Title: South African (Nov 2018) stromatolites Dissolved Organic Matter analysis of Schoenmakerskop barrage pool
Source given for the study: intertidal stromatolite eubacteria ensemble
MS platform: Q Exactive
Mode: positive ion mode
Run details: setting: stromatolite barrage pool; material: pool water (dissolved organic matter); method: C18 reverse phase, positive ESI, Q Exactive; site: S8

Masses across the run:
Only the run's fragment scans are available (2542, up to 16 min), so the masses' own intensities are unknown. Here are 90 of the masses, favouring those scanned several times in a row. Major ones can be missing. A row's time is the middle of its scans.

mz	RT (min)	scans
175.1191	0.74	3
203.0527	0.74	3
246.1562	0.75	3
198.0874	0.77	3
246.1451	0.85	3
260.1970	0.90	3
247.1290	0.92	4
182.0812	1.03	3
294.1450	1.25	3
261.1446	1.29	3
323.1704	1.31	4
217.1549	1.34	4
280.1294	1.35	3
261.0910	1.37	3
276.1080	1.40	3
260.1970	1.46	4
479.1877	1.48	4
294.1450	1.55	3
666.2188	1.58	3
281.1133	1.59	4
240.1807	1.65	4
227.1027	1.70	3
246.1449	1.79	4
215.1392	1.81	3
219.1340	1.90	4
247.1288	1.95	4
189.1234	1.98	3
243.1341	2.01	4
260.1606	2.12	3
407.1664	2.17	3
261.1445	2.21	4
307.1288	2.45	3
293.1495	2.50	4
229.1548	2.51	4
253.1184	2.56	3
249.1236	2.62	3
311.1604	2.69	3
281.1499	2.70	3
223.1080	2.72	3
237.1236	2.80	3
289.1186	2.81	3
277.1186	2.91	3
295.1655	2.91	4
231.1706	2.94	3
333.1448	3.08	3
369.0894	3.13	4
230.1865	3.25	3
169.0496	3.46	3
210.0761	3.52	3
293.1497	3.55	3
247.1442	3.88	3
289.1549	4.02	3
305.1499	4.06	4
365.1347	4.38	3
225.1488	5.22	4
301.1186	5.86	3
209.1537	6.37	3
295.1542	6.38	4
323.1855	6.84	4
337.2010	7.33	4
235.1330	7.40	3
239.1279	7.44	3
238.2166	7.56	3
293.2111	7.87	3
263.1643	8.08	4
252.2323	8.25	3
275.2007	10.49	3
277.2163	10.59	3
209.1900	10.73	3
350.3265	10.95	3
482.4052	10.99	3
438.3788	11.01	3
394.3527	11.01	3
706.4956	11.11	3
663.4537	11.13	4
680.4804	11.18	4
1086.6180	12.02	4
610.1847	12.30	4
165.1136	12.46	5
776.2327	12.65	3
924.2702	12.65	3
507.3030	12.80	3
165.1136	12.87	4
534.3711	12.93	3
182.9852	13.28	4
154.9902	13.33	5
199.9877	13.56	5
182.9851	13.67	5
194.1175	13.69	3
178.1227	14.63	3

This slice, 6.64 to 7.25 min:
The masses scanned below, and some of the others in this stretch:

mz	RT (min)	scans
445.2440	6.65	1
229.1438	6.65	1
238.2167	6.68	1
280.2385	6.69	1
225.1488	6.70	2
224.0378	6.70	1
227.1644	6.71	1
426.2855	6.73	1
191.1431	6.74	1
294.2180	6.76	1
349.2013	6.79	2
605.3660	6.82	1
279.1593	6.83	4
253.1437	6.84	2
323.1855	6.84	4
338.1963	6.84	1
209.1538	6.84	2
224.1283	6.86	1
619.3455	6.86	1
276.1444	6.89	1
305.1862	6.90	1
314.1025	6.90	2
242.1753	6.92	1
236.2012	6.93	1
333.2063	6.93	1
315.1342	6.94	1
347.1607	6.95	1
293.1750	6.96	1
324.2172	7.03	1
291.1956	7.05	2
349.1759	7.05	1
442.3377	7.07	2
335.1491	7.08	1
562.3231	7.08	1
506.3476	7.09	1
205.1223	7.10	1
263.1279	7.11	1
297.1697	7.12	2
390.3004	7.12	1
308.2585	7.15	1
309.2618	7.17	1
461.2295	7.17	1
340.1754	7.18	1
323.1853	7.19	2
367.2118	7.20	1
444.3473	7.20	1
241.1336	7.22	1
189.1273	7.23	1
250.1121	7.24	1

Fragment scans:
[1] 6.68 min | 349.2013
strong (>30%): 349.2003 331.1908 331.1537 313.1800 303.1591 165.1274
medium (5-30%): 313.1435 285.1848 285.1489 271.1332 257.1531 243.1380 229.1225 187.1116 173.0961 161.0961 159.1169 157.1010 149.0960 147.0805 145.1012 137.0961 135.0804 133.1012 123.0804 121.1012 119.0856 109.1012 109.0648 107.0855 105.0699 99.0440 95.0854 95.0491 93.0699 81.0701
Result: C20H29O5+; most likely C20H28O5 as [M+H]+. No structure assigned. Estimated probability 0.79.
Peaks: m/z 81.0701 C6H9+; m/z 93.0699 C7H9+; m/z 95.0491 C6H7O+; m/z 95.0854 C7H11+; m/z 99.0440 C5H7O2+; m/z 105.0699 C8H9+; m/z 107.0855 C8H11+; m/z 109.0648 C7H9O+; m/z 109.1012 C8H13+; m/z 119.0856 C9H11+; m/z 123.0804 C8H11O+; m/z 135.0804 C9H11O+; m/z 137.0961 C9H13O+; m/z 145.1012 C11H13+; m/z 147.0805 C10H11O+; m/z 149.0960 C10H13O+; m/z 157.1010 C12H13+ (C8H16O5 lost); m/z 159.1169 C12H15+ (C8H14O5 lost); m/z 161.0961 C11H13O+ (C9H16O4 lost); m/z 165.1274 C11H17O+ (C9H12O4 lost); m/z 173.0961 C12H13O+ (C8H16O4 lost); m/z 187.1116 C13H15O+ (C7H14O4 lost); m/z 229.1225 C15H17O2+ (C5H12O3 lost); m/z 243.1380 C16H19O2+ (C4H10O3 lost); m/z 257.1531 C17H21O2+ (C3H8O3 lost); m/z 271.1332 C17H19O3+; m/z 285.1489 C18H21O3+; m/z 285.1848 C19H25O2+ (CH2O2 + H2O lost); m/z 303.1591 C18H23O4+ (C2H6O lost); m/z 313.1800 C20H25O3+ (2 H2O lost); m/z 331.1908 C20H27O4+ (H2O lost); m/z 349.2003 C20H29O5+ (precursor)

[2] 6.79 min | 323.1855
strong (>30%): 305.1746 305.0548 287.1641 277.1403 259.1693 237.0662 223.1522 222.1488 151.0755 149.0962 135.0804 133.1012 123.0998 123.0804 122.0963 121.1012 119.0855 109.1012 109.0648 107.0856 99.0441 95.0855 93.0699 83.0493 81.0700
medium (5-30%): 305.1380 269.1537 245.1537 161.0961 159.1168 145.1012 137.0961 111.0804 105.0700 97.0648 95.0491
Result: Ion formula probably C18H27O5+. Estimated probability 0.65.
Peaks: m/z 81.0700 C6H9+; m/z 83.0493 C5H7O+; m/z 93.0699 C7H9+; m/z 95.0491 C6H7O+; m/z 95.0855 C7H11+; m/z 97.0648 C6H9O+; m/z 99.0441 C5H7O2+; m/z 105.0700 C8H9+; m/z 107.0856 C8H11+; m/z 109.0648 C7H9O+; m/z 109.1012 C8H13+; m/z 111.0804 C7H11O+; m/z 119.0855 C9H11+; m/z 123.0804 C8H11O+; m/z 135.0804 C9H11O+ (C9H16O4 lost); m/z 137.0961 C9H13O+ (C9H14O4 lost); m/z 145.1012 C11H13+ (C7H14O5 lost); m/z 149.0962 C10H13O+ (C8H14O4 lost); m/z 151.0755 C9H11O2+ (C9H16O3 lost); m/z 159.1168 C12H15+ (C6H12O5 lost); m/z 161.0961 C11H13O+ (C7H14O4 lost); m/z 245.1537 C16H21O2+ (C2H6O3 lost); m/z 259.1693 C17H23O2+ (CH2O2 + H2O lost); m/z 269.1537 C18H21O2+ (3 H2O lost); m/z 287.1641 C18H23O3+ (2 H2O lost); m/z 305.1746 C18H25O4+ (H2O lost)

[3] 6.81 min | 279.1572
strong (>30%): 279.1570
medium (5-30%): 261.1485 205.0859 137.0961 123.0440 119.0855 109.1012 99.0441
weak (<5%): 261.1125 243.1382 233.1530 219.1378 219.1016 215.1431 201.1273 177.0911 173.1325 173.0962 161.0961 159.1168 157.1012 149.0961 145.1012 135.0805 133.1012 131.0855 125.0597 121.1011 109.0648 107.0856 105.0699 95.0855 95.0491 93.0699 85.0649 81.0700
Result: Ion formula probably C14H24NaO4+. Another ion of the same compound would help confirm this. Estimated probability 0.87.
Peaks: m/z 81.0700 C6H9+ (C8H15NaO4 lost); m/z 85.0649 C5H9O+ (C9H15NaO3 lost); m/z 93.0699 C7H9+ (C7H15NaO4 lost); m/z 95.0491 C6H7O+ (C8H17NaO3 lost); m/z 95.0855 C7H11+ (C7H13NaO4 lost); m/z 99.0441 C5H7O2+ (C9H17NaO2 lost); m/z 105.0699 C8H9+; m/z 107.0856 C8H11+ (C6H13NaO4 lost); m/z 109.0648 C7H9O+ (C7H15NaO3 lost); m/z 109.1012 C8H13+ (C6H11NaO4 lost); m/z 119.0855 C9H11+; m/z 123.0440 C7H7O2+; m/z 125.0597 C7H9O2+ (C7H15NaO2 lost); m/z 131.0855 C10H11+; m/z 135.0805 C9H11O+; m/z 137.0961 C9H13O+ (C5H11NaO3 lost); m/z 145.1012 C11H13+; m/z 149.0961 C10H13O+; m/z 157.1012 C12H13+; m/z 159.1168 C12H15+; m/z 161.0961 C11H13O+; m/z 173.0962 C12H13O+; m/z 173.1325 C13H17+; m/z 177.0911 C11H13O2+; m/z 201.1273 C14H17O+; m/z 219.1378 C14H19O2+; m/z 279.1570 C14H24NaO4+ (precursor)

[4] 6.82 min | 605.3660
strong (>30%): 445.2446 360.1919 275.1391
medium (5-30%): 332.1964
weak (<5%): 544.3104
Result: Ion formula probably C30H49N6O7+. Estimated probability 0.58.
Peaks: m/z 275.1391 C15H19N2O3+; m/z 332.1964 C18H26N3O3+; m/z 360.1919 C19H26N3O4+; m/z 445.2446 C23H33N4O5+ (C7H16N2O2 lost)

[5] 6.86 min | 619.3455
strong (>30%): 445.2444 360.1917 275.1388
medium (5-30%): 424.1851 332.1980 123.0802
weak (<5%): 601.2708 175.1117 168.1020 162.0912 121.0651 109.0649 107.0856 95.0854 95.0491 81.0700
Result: Ion formula probably C30H47N6O8+. Estimated probability 0.61.
Peaks: m/z 123.0802 C8H11O+; m/z 168.1020 C9H14NO2+; m/z 275.1388 C15H19N2O3+; m/z 360.1917 C19H26N3O4+; m/z 445.2444 C23H33N4O5+ (C7H14N2O3 lost)

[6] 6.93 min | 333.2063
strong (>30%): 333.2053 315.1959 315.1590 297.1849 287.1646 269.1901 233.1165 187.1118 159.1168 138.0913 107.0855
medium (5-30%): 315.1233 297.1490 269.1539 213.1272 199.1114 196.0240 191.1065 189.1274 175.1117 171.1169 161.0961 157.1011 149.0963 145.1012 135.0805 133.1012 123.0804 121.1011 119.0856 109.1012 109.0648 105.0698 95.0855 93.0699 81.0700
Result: C20H29O4+; most likely C20H28O4 as [M+H]+. No structure assigned. Estimated probability 0.77.
Peaks: m/z 81.0700 C6H9+; m/z 93.0699 C7H9+; m/z 95.0855 C7H11+; m/z 105.0698 C8H9+; m/z 107.0855 C8H11+; m/z 109.0648 C7H9O+; m/z 109.1012 C8H13+; m/z 119.0856 C9H11+; m/z 123.0804 C8H11O+; m/z 135.0805 C9H11O+ (C11H18O3 lost); m/z 145.1012 C11H13+ (C9H16O4 lost); m/z 149.0963 C10H13O+ (C10H16O3 lost); m/z 157.1011 C12H13+ (C8H16O4 lost); m/z 159.1168 C12H15+ (C8H14O4 lost); m/z 161.0961 C11H13O+ (C9H16O3 lost); m/z 171.1169 C13H15+ (C7H14O4 lost); m/z 175.1117 C12H15O+ (C8H14O3 lost); m/z 187.1118 C13H15O+ (C7H14O3 lost); m/z 189.1274 C13H17O+ (C7H12O3 lost); m/z 191.1065 C12H15O2+ (C8H14O2 lost); m/z 199.1114 C14H15O+ (C6H14O3 lost); m/z 213.1272 C15H17O+ (C5H12O3 lost); m/z 233.1165 C14H17O3+ (C6H12O lost); m/z 269.1539 C18H21O2+; m/z 269.1901 C19H25O+ (CH2O2 + H2O lost); m/z 287.1646 C18H23O3+ (C2H6O lost); m/z 297.1849 C20H25O2+ (2 H2O lost); m/z 315.1959 C20H27O3+ (H2O lost); m/z 333.2053 C20H29O4+ (precursor)

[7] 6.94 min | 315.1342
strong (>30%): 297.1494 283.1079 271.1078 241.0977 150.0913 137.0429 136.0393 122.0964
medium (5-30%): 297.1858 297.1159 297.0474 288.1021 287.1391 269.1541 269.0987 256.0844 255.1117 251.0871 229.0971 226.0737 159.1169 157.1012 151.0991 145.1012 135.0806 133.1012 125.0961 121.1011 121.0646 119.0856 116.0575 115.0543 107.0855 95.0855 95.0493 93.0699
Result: C17H19N2O4+; most likely C17H18N2O4 as [M+H]+. No structure assigned. A better scan would help confirm this. Estimated probability 0.74.
Candidates for C17H18N2O4 [M+H]+, with the chance of each: C=CC1=C(C)C(=O)NC1=Cc1[nH]c(C=O)c(CCC(=O)O)c1C (0.20); C=CC1=C(C)C(=Cc2[nH]c(C=O)c(CCC(=O)O)c2C)NC1=O (0.04); other (0.76)
Peaks: m/z 93.0699 C7H9+; m/z 95.0493 C6H7O+; m/z 95.0855 C7H11+; m/z 107.0855 C8H11+; m/z 115.0543 C9H7+; m/z 119.0856 C9H11+ (C8H8N2O4 lost); m/z 121.0646 C8H9O+ (C9H10N2O3 lost); m/z 122.0964 C8H12N+ (C9H7NO4 lost); m/z 125.0961 C8H13O+ (C9H6N2O3 lost); m/z 135.0806 C9H11O+ (C8H8N2O3 lost); m/z 136.0393 C7H6NO2+ (C10H13NO2 lost); m/z 145.1012 C11H13+ (C6H6N2O4 lost); m/z 150.0913 C9H12NO+ (C8H7NO3 lost); m/z 151.0991 C9H13NO+•; m/z 157.1012 C12H13+ (C5H6N2O4 lost); m/z 159.1169 C12H15+ (C5H4N2O4 lost); m/z 226.0737 C13H10N2O2+•; m/z 229.0971 C13H13N2O2+ (C4H6O2 lost); m/z 241.0977 C14H13N2O2+ (C3H6O2 lost); m/z 255.1117 C15H15N2O2+ (C2H4O2 lost); m/z 256.0844 C14H12N2O3+•; m/z 271.1078 C15H15N2O3+ (C2H4O lost); m/z 283.1079 C16H15N2O3+ (CH4O lost); m/z 287.1391 C16H19N2O3+ (CO lost)

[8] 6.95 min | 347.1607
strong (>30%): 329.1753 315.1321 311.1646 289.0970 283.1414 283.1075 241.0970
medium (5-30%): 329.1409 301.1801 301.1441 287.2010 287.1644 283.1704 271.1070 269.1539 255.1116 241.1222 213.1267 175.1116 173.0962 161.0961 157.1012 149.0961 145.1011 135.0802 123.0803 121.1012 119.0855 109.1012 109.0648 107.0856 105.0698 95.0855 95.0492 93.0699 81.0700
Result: By mass alone: 157.1012 C12H13+, 149.0961 C10H13O+, 145.1011 C11H13+, 135.0802 C9H11O+, 123.0803 C8H11O+, 119.0855 C9H11+, 109.1012 C8H13+, 109.0648 C7H9O+, 107.0856 C8H11+, 105.0698 C8H9+, 95.0855 C7H11+, 95.0492 C6H7O+, 93.0699 C7H9+, 81.0700 C6H9+. No formula scored well. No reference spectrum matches.

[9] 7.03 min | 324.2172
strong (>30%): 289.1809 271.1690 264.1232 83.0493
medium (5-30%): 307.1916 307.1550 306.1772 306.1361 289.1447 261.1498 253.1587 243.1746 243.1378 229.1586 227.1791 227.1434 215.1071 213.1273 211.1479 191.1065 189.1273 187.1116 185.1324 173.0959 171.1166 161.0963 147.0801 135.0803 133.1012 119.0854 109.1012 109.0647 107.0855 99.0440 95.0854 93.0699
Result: C18H30NO4+; most likely C18H26O4 as [M+NH4]+. No structure assigned. Estimated probability 0.99.
Peaks: m/z 83.0493 C5H7O+; m/z 93.0699 C7H9+; m/z 95.0854 C7H11+; m/z 99.0440 C5H7O2+; m/z 107.0855 C8H11+; m/z 109.0647 C7H9O+; m/z 109.1012 C8H13+; m/z 119.0854 C9H11+; m/z 135.0803 C9H11O+ (C9H19NO3 lost); m/z 147.0801 C10H11O+ (C8H19NO3 lost); m/z 161.0963 C11H13O+ (C7H17NO3 lost); m/z 171.1166 C13H15+; m/z 173.0959 C12H13O+; m/z 189.1273 C13H17O+ (C5H13NO3 lost); m/z 191.1065 C12H15O2+ (C6H15NO2 lost); m/z 211.1479 C16H19+; m/z 213.1273 C15H17O+; m/z 227.1434 C16H19O+; m/z 227.1791 C17H23+; m/z 229.1586 C16H21O+; m/z 243.1378 C16H19O2+; m/z 243.1746 C17H23O+; m/z 253.1587 C18H21O+; m/z 271.1690 C18H23O2+ (2 H2O + NH3 lost)

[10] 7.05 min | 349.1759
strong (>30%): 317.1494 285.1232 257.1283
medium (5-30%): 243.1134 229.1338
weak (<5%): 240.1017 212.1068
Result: C18H25N2O5+; most likely C18H24N2O5 as [M+H]+. No structure assigned. Estimated probability 0.90.
Peaks: m/z 212.1068 C14H14NO+ (C4H11NO4 lost); m/z 229.1338 C14H17N2O+ (C4H8O4 lost); m/z 243.1134 C14H15N2O2+ (C4H10O3 lost); m/z 257.1283 C15H17N2O2+ (C3H8O3 lost); m/z 285.1232 C16H17N2O3+; m/z 317.1494 C17H21N2O4+ (CH4O lost)

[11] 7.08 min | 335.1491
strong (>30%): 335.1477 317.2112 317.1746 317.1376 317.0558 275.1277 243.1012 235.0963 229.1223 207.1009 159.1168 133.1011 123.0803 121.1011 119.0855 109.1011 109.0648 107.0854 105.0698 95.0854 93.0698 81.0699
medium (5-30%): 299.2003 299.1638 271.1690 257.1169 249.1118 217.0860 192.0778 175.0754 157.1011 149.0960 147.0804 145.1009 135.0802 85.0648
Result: Ion formula probably C18H23O6+. Estimated probability 0.79.
Peaks: m/z 81.0699 C6H9+; m/z 85.0648 C5H9O+; m/z 93.0698 C7H9+; m/z 95.0854 C7H11+; m/z 105.0698 C8H9+; m/z 107.0854 C8H11+; m/z 109.0648 C7H9O+; m/z 109.1011 C8H13+; m/z 119.0855 C9H11+; m/z 123.0803 C8H11O+; m/z 135.0802 C9H11O+; m/z 145.1009 C11H13+ (C7H10O6 lost); m/z 147.0804 C10H11O+ (C8H12O5 lost); m/z 149.0960 C10H13O+ (C8H10O5 lost); m/z 157.1011 C12H13+ (C6H10O6 lost); m/z 159.1168 C12H15+ (C6H8O6 lost); m/z 175.0754 C11H11O2+ (C7H12O4 lost); m/z 192.0778 C11H12O3+•; m/z 207.1009 C12H15O3+ (C6H8O3 lost); m/z 217.0860 C13H13O3+ (C5H10O3 lost); m/z 229.1223 C15H17O2+ (C3H6O4 lost); m/z 235.0963 C13H15O4+ (C5H8O2 lost); m/z 243.1012 C15H15O3+ (C3H8O3 lost); m/z 249.1118 C14H17O4+ (C4H6O2 lost); m/z 257.1169 C16H17O3+ (C2H6O3 lost); m/z 275.1277 C16H19O4+ (C2H4O2 lost); m/z 317.1376 C18H21O5+ (H2O lost); m/z 335.1477 C18H23O6+ (precursor)

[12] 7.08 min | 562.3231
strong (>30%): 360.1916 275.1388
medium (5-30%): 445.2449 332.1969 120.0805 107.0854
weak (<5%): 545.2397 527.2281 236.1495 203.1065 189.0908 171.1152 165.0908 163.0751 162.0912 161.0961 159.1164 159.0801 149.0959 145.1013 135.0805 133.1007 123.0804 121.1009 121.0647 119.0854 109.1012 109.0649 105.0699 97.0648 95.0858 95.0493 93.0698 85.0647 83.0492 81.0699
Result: C28H44N5O7+; most likely C28H43N5O7 as [M+H]+. No structure assigned. Estimated probability 0.77.
Peaks: m/z 95.0493 C6H7O+; m/z 95.0858 C7H11+; m/z 97.0648 C6H9O+; m/z 107.0854 C8H11+; m/z 109.0649 C7H9O+; m/z 120.0805 C8H10N+; m/z 123.0804 C8H11O+; m/z 159.1164 C12H15+; m/z 162.0912 C10H12NO+; m/z 275.1388 C15H19N2O3+; m/z 332.1969 C18H26N3O3+; m/z 360.1916 C19H26N3O4+; m/z 445.2449 C23H33N4O5+ (C5H11NO2 lost)

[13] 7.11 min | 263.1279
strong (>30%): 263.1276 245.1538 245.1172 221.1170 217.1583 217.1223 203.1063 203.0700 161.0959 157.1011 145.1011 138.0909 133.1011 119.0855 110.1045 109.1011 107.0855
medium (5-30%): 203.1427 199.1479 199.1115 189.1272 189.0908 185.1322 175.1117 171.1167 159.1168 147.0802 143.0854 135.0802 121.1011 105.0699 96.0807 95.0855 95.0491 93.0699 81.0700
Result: Ion formula C15H19O4+; adduct and structure open. Estimated probability 1.00.
Peaks: m/z 81.0700 C6H9+ (C9H10O4 lost); m/z 93.0699 C7H9+ (C8H10O4 lost); m/z 95.0491 C6H7O+ (C9H12O3 lost); m/z 95.0855 C7H11+ (C8H8O4 lost); m/z 105.0699 C8H9+ (C7H10O4 lost); m/z 107.0855 C8H11+ (C7H8O4 lost); m/z 109.1011 C8H13+ (C7H6O4 lost); m/z 119.0855 C9H11+ (C6H8O4 lost); m/z 135.0802 C9H11O+ (C6H8O3 lost); m/z 143.0854 C11H11+ (C4H8O4 lost); m/z 145.1011 C11H13+ (C4H6O4 lost); m/z 147.0802 C10H11O+ (C5H8O3 lost); m/z 157.1011 C12H13+ (C3H6O4 lost); m/z 159.1168 C12H15+ (C3H4O4 lost); m/z 161.0959 C11H13O+ (C4H6O3 lost); m/z 171.1167 C13H15+ (C2H4O4 lost); m/z 175.1117 C12H15O+ (C3H4O3 lost); m/z 185.1322 C14H17+ (CH2O4 lost); m/z 189.0908 C12H13O2+ (C3H6O2 lost); m/z 189.1272 C13H17O+ (C2H2O3 lost); m/z 199.1115 C14H15O+ (CH2O2 + H2O lost); m/z 203.0700 C12H11O3+ (C3H8O lost); m/z 203.1063 C13H15O2+ (C2H4O2 lost); m/z 217.1223 C14H17O2+ (CH2O2 lost); m/z 221.1170 C13H17O3+ (C2H2O lost); m/z 245.1172 C15H17O3+ (H2O lost); m/z 263.1276 C15H19O4+ (precursor)

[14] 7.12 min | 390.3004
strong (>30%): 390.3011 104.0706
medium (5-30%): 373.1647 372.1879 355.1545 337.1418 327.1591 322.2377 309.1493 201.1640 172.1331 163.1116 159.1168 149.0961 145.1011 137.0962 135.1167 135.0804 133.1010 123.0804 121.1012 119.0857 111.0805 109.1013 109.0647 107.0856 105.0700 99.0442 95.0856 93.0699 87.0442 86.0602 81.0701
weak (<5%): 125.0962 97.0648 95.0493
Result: C24H40NO3+; most likely C24H39NO3 as [M+H]+. No structure assigned. Estimated probability 0.74.
Peaks: m/z 81.0701 C6H9+; m/z 86.0602 C4H8NO+; m/z 87.0442 C4H7O2+; m/z 93.0699 C7H9+; m/z 95.0493 C6H7O+; m/z 95.0856 C7H11+; m/z 97.0648 C6H9O+; m/z 99.0442 C5H7O2+; m/z 104.0706 C4H10NO2+; m/z 105.0700 C8H9+; m/z 107.0856 C8H11+; m/z 109.0647 C7H9O+; m/z 109.1013 C8H13+; m/z 111.0805 C7H11O+; m/z 119.0857 C9H11+; m/z 123.0804 C8H11O+; m/z 125.0962 C8H13O+; m/z 135.0804 C9H11O+; m/z 135.1167 C10H15+; m/z 137.0962 C9H13O+; m/z 145.1011 C11H13+; m/z 149.0961 C10H13O+; m/z 159.1168 C12H15+; m/z 163.1116 C11H15O+; m/z 172.1331 C9H18NO2+; m/z 201.1640 C15H21+ (C9H19NO3 lost); m/z 322.2377 C19H32NO3+ (C5H8 lost); m/z 390.3011 C24H40NO3+ (precursor)

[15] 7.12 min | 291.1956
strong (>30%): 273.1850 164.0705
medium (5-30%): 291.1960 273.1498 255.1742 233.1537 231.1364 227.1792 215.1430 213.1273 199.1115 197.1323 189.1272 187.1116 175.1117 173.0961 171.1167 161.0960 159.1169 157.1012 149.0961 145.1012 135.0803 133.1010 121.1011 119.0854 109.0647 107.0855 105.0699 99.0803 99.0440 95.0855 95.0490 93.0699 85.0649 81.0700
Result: Ion formula C18H27O3+; adduct and structure open. Estimated probability 1.00.
Peaks: m/z 81.0700 C6H9+; m/z 85.0649 C5H9O+; m/z 93.0699 C7H9+ (C11H18O3 lost); m/z 95.0490 C6H7O+ (C12H20O2 lost); m/z 95.0855 C7H11+ (C11H16O3 lost); m/z 99.0440 C5H7O2+ (C13H20O lost); m/z 99.0803 C6H11O+ (C12H16O2 lost); m/z 105.0699 C8H9+ (C10H18O3 lost); m/z 107.0855 C8H11+ (C10H16O3 lost); m/z 109.0647 C7H9O+ (C11H18O2 lost); m/z 119.0854 C9H11+ (C9H16O3 lost); m/z 135.0803 C9H11O+ (C9H16O2 lost); m/z 145.1012 C11H13+ (C7H14O3 lost); m/z 149.0961 C10H13O+ (C8H14O2 lost); m/z 157.1012 C12H13+ (C6H14O3 lost); m/z 159.1169 C12H15+ (C6H12O3 lost); m/z 161.0960 C11H13O+ (C7H14O2 lost); m/z 171.1167 C13H15+ (C5H12O3 lost); m/z 173.0961 C12H13O+ (C6H14O2 lost); m/z 175.1117 C12H15O+ (C6H12O2 lost); m/z 187.1116 C13H15O+ (C5H12O2 lost); m/z 189.1272 C13H17O+ (C5H10O2 lost); m/z 197.1323 C15H17+; m/z 213.1273 C15H17O+; m/z 215.1430 C15H19O+ (C3H8O2 lost); m/z 227.1792 C17H23+ (CH2O2 + H2O lost); m/z 233.1537 C15H21O2+ (C3H6O lost); m/z 255.1742 C18H23O+ (2 H2O lost); m/z 273.1850 C18H25O2+ (H2O lost); m/z 291.1960 C18H27O3+ (precursor)

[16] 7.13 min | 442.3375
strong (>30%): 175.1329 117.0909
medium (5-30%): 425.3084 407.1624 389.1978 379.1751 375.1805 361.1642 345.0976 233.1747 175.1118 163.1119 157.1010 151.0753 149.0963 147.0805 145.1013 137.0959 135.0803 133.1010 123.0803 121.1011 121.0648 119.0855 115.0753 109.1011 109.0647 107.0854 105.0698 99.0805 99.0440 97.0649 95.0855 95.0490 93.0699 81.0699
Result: Likely PPG (7), CC(O)COC(C)COC(C)COC(C)COC(C)COC(C)COC(C)CO or a close isomer (C21H44O8, [M+NH4]+). Estimated probability 0.75. Class: Organooxygen compounds.
Candidates for C21H44O8 [M+NH4]+, with the chance of each: PPG (7), CC(O)COC(C)COC(C)COC(C)COC(C)COC(C)COC(C)CO (0.24); CC(O)COCC(C)OCC(C)OCC(C)OCC(C)OCC(C)OCC(C)O (0.03); OCCCOCCCOCCCOCCCOCCCOCCCOCCCO (0.03); other (0.70)
Peaks: m/z 81.0699 C6H9+; m/z 93.0699 C7H9+; m/z 95.0490 C6H7O+; m/z 95.0855 C7H11+; m/z 97.0649 C6H9O+; m/z 99.0440 C5H7O2+; m/z 99.0805 C6H11O+; m/z 105.0698 C8H9+; m/z 107.0854 C8H11+; m/z 109.0647 C7H9O+; m/z 109.1011 C8H13+; m/z 115.0753 C6H11O2+; m/z 117.0909 C6H13O2+; m/z 119.0855 C9H11+; m/z 121.0648 C8H9O+; m/z 123.0803 C8H11O+; m/z 135.0803 C9H11O+; m/z 137.0959 C9H13O+; m/z 145.1013 C11H13+; m/z 147.0805 C10H11O+; m/z 149.0963 C10H13O+; m/z 151.0753 C9H11O2+; m/z 157.1010 C12H13+; m/z 163.1119 C11H15O+; m/z 175.1118 C12H15O+; m/z 175.1329 C9H19O3+; m/z 233.1747 C12H25O4+

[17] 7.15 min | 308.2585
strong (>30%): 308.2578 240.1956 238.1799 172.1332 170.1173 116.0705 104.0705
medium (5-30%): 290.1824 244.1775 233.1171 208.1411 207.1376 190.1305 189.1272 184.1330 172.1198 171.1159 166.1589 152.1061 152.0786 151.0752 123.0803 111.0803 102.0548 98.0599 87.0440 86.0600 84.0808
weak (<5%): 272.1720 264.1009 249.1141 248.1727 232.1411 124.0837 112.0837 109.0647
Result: Ion formula probably C19H34NO2+. Estimated probability 0.79.
Peaks: m/z 84.0808 C5H10N+; m/z 86.0600 C4H8NO+; m/z 87.0440 C4H7O2+; m/z 98.0599 C5H8NO+; m/z 102.0548 C4H8NO2+; m/z 104.0705 C4H10NO2+; m/z 111.0803 C7H11O+ (C12H23NO lost); m/z 116.0705 C5H10NO2+ (C14H24 lost); m/z 123.0803 C8H11O+ (C11H23NO lost); m/z 151.0752 C9H11O2+ (C10H23N lost); m/z 152.1061 C9H14NO+ (C10H20O lost); m/z 166.1589 C11H20N+ (C8H14O2 lost); m/z 170.1173 C9H16NO2+ (C10H18 lost); m/z 172.1332 C9H18NO2+ (C10H16 lost); m/z 184.1330 C10H18NO2+ (C9H16 lost); m/z 207.1376 C13H19O2+ (C6H15N lost); m/z 238.1799 C14H24NO2+ (C5H10 lost); m/z 240.1956 C14H26NO2+ (C5H8 lost); m/z 308.2578 C19H34NO2+ (precursor)

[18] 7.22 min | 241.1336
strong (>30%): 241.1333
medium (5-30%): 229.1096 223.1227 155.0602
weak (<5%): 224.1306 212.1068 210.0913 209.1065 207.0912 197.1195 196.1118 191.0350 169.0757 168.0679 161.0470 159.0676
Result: C15H17N2O+; most likely C15H16N2O as [M+H]+. No structure assigned. Estimated probability 0.88.
Peaks: m/z 155.0602 C10H7N2+ (C5H10O lost); m/z 169.0757 C11H9N2+ (C4H8O lost); m/z 196.1118 C14H14N+ (CH3NO lost); m/z 197.1195 C14H15N+•; m/z 207.0912 C14H11N2+; m/z 209.1065 C14H13N2+ (CH4O lost); m/z 210.0913 C14H12NO+ (CH5N lost); m/z 212.1068 C14H14NO+ (CH3N lost); m/z 223.1227 C15H15N2+ (H2O lost); m/z 241.1333 C15H17N2O+ (precursor)

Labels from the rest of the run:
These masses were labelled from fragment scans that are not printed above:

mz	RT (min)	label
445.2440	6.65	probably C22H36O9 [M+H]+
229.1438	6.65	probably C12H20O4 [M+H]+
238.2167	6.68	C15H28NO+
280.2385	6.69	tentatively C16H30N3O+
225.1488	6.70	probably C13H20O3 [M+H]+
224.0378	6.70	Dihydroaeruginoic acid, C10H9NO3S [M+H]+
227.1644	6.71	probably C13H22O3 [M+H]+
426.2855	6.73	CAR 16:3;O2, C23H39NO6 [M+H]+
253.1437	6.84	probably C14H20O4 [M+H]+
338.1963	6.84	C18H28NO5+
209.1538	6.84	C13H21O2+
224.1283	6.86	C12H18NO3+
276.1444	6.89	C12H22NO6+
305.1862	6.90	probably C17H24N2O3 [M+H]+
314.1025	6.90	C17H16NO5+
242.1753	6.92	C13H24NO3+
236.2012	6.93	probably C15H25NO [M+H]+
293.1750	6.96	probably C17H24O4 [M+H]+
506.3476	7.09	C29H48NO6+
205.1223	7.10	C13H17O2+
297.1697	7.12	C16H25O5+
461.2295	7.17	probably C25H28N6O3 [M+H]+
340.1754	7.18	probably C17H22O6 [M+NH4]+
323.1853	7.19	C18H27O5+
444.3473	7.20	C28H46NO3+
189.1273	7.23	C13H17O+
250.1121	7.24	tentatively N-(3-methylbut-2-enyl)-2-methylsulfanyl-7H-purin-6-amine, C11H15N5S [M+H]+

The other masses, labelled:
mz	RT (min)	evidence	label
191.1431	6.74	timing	probably [M+H-2H2O]+ of the molecule that gives 227.1644 (C13H22O3)
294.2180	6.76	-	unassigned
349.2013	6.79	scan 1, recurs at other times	probably C20H28O5 [M+H]+ (perhaps background, or a peak's tail)
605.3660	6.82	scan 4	tentatively C30H49N6O7+
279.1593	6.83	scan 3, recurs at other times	tentatively C14H24NaO4+ (perhaps background, or a peak's tail)
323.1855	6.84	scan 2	tentatively C18H27O5+
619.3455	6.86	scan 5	tentatively C30H47N6O8+
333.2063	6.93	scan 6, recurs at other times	probably C20H28O4 [M+H]+ (perhaps background, or a peak's tail)
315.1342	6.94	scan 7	probably C17H18N2O4 [M+H]+
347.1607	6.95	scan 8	unassigned
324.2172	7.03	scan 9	probably C18H26O4 [M+NH4]+
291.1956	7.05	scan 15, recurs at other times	C18H27O3+ (perhaps background, or a peak's tail)
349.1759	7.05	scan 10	probably C18H24N2O5 [M+H]+
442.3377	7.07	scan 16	likely PPG (7) or an isomer, C21H44O8 [M+NH4]+, usually a lab contaminant
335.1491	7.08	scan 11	tentatively C18H23O6+
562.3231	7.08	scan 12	probably C28H43N5O7 [M+H]+
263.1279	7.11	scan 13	C15H19O4+
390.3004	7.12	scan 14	probably C24H39NO3 [M+H]+
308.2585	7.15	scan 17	tentatively C19H34NO2+
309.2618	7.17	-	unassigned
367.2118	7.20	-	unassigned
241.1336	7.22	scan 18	probably C15H16N2O [M+H]+

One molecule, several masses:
- At 6.71 min, 2 masses probably come from one molecule, C13H22O3: 227.1644 [M+H]+ and 191.1431 [M+H-2H2O]+.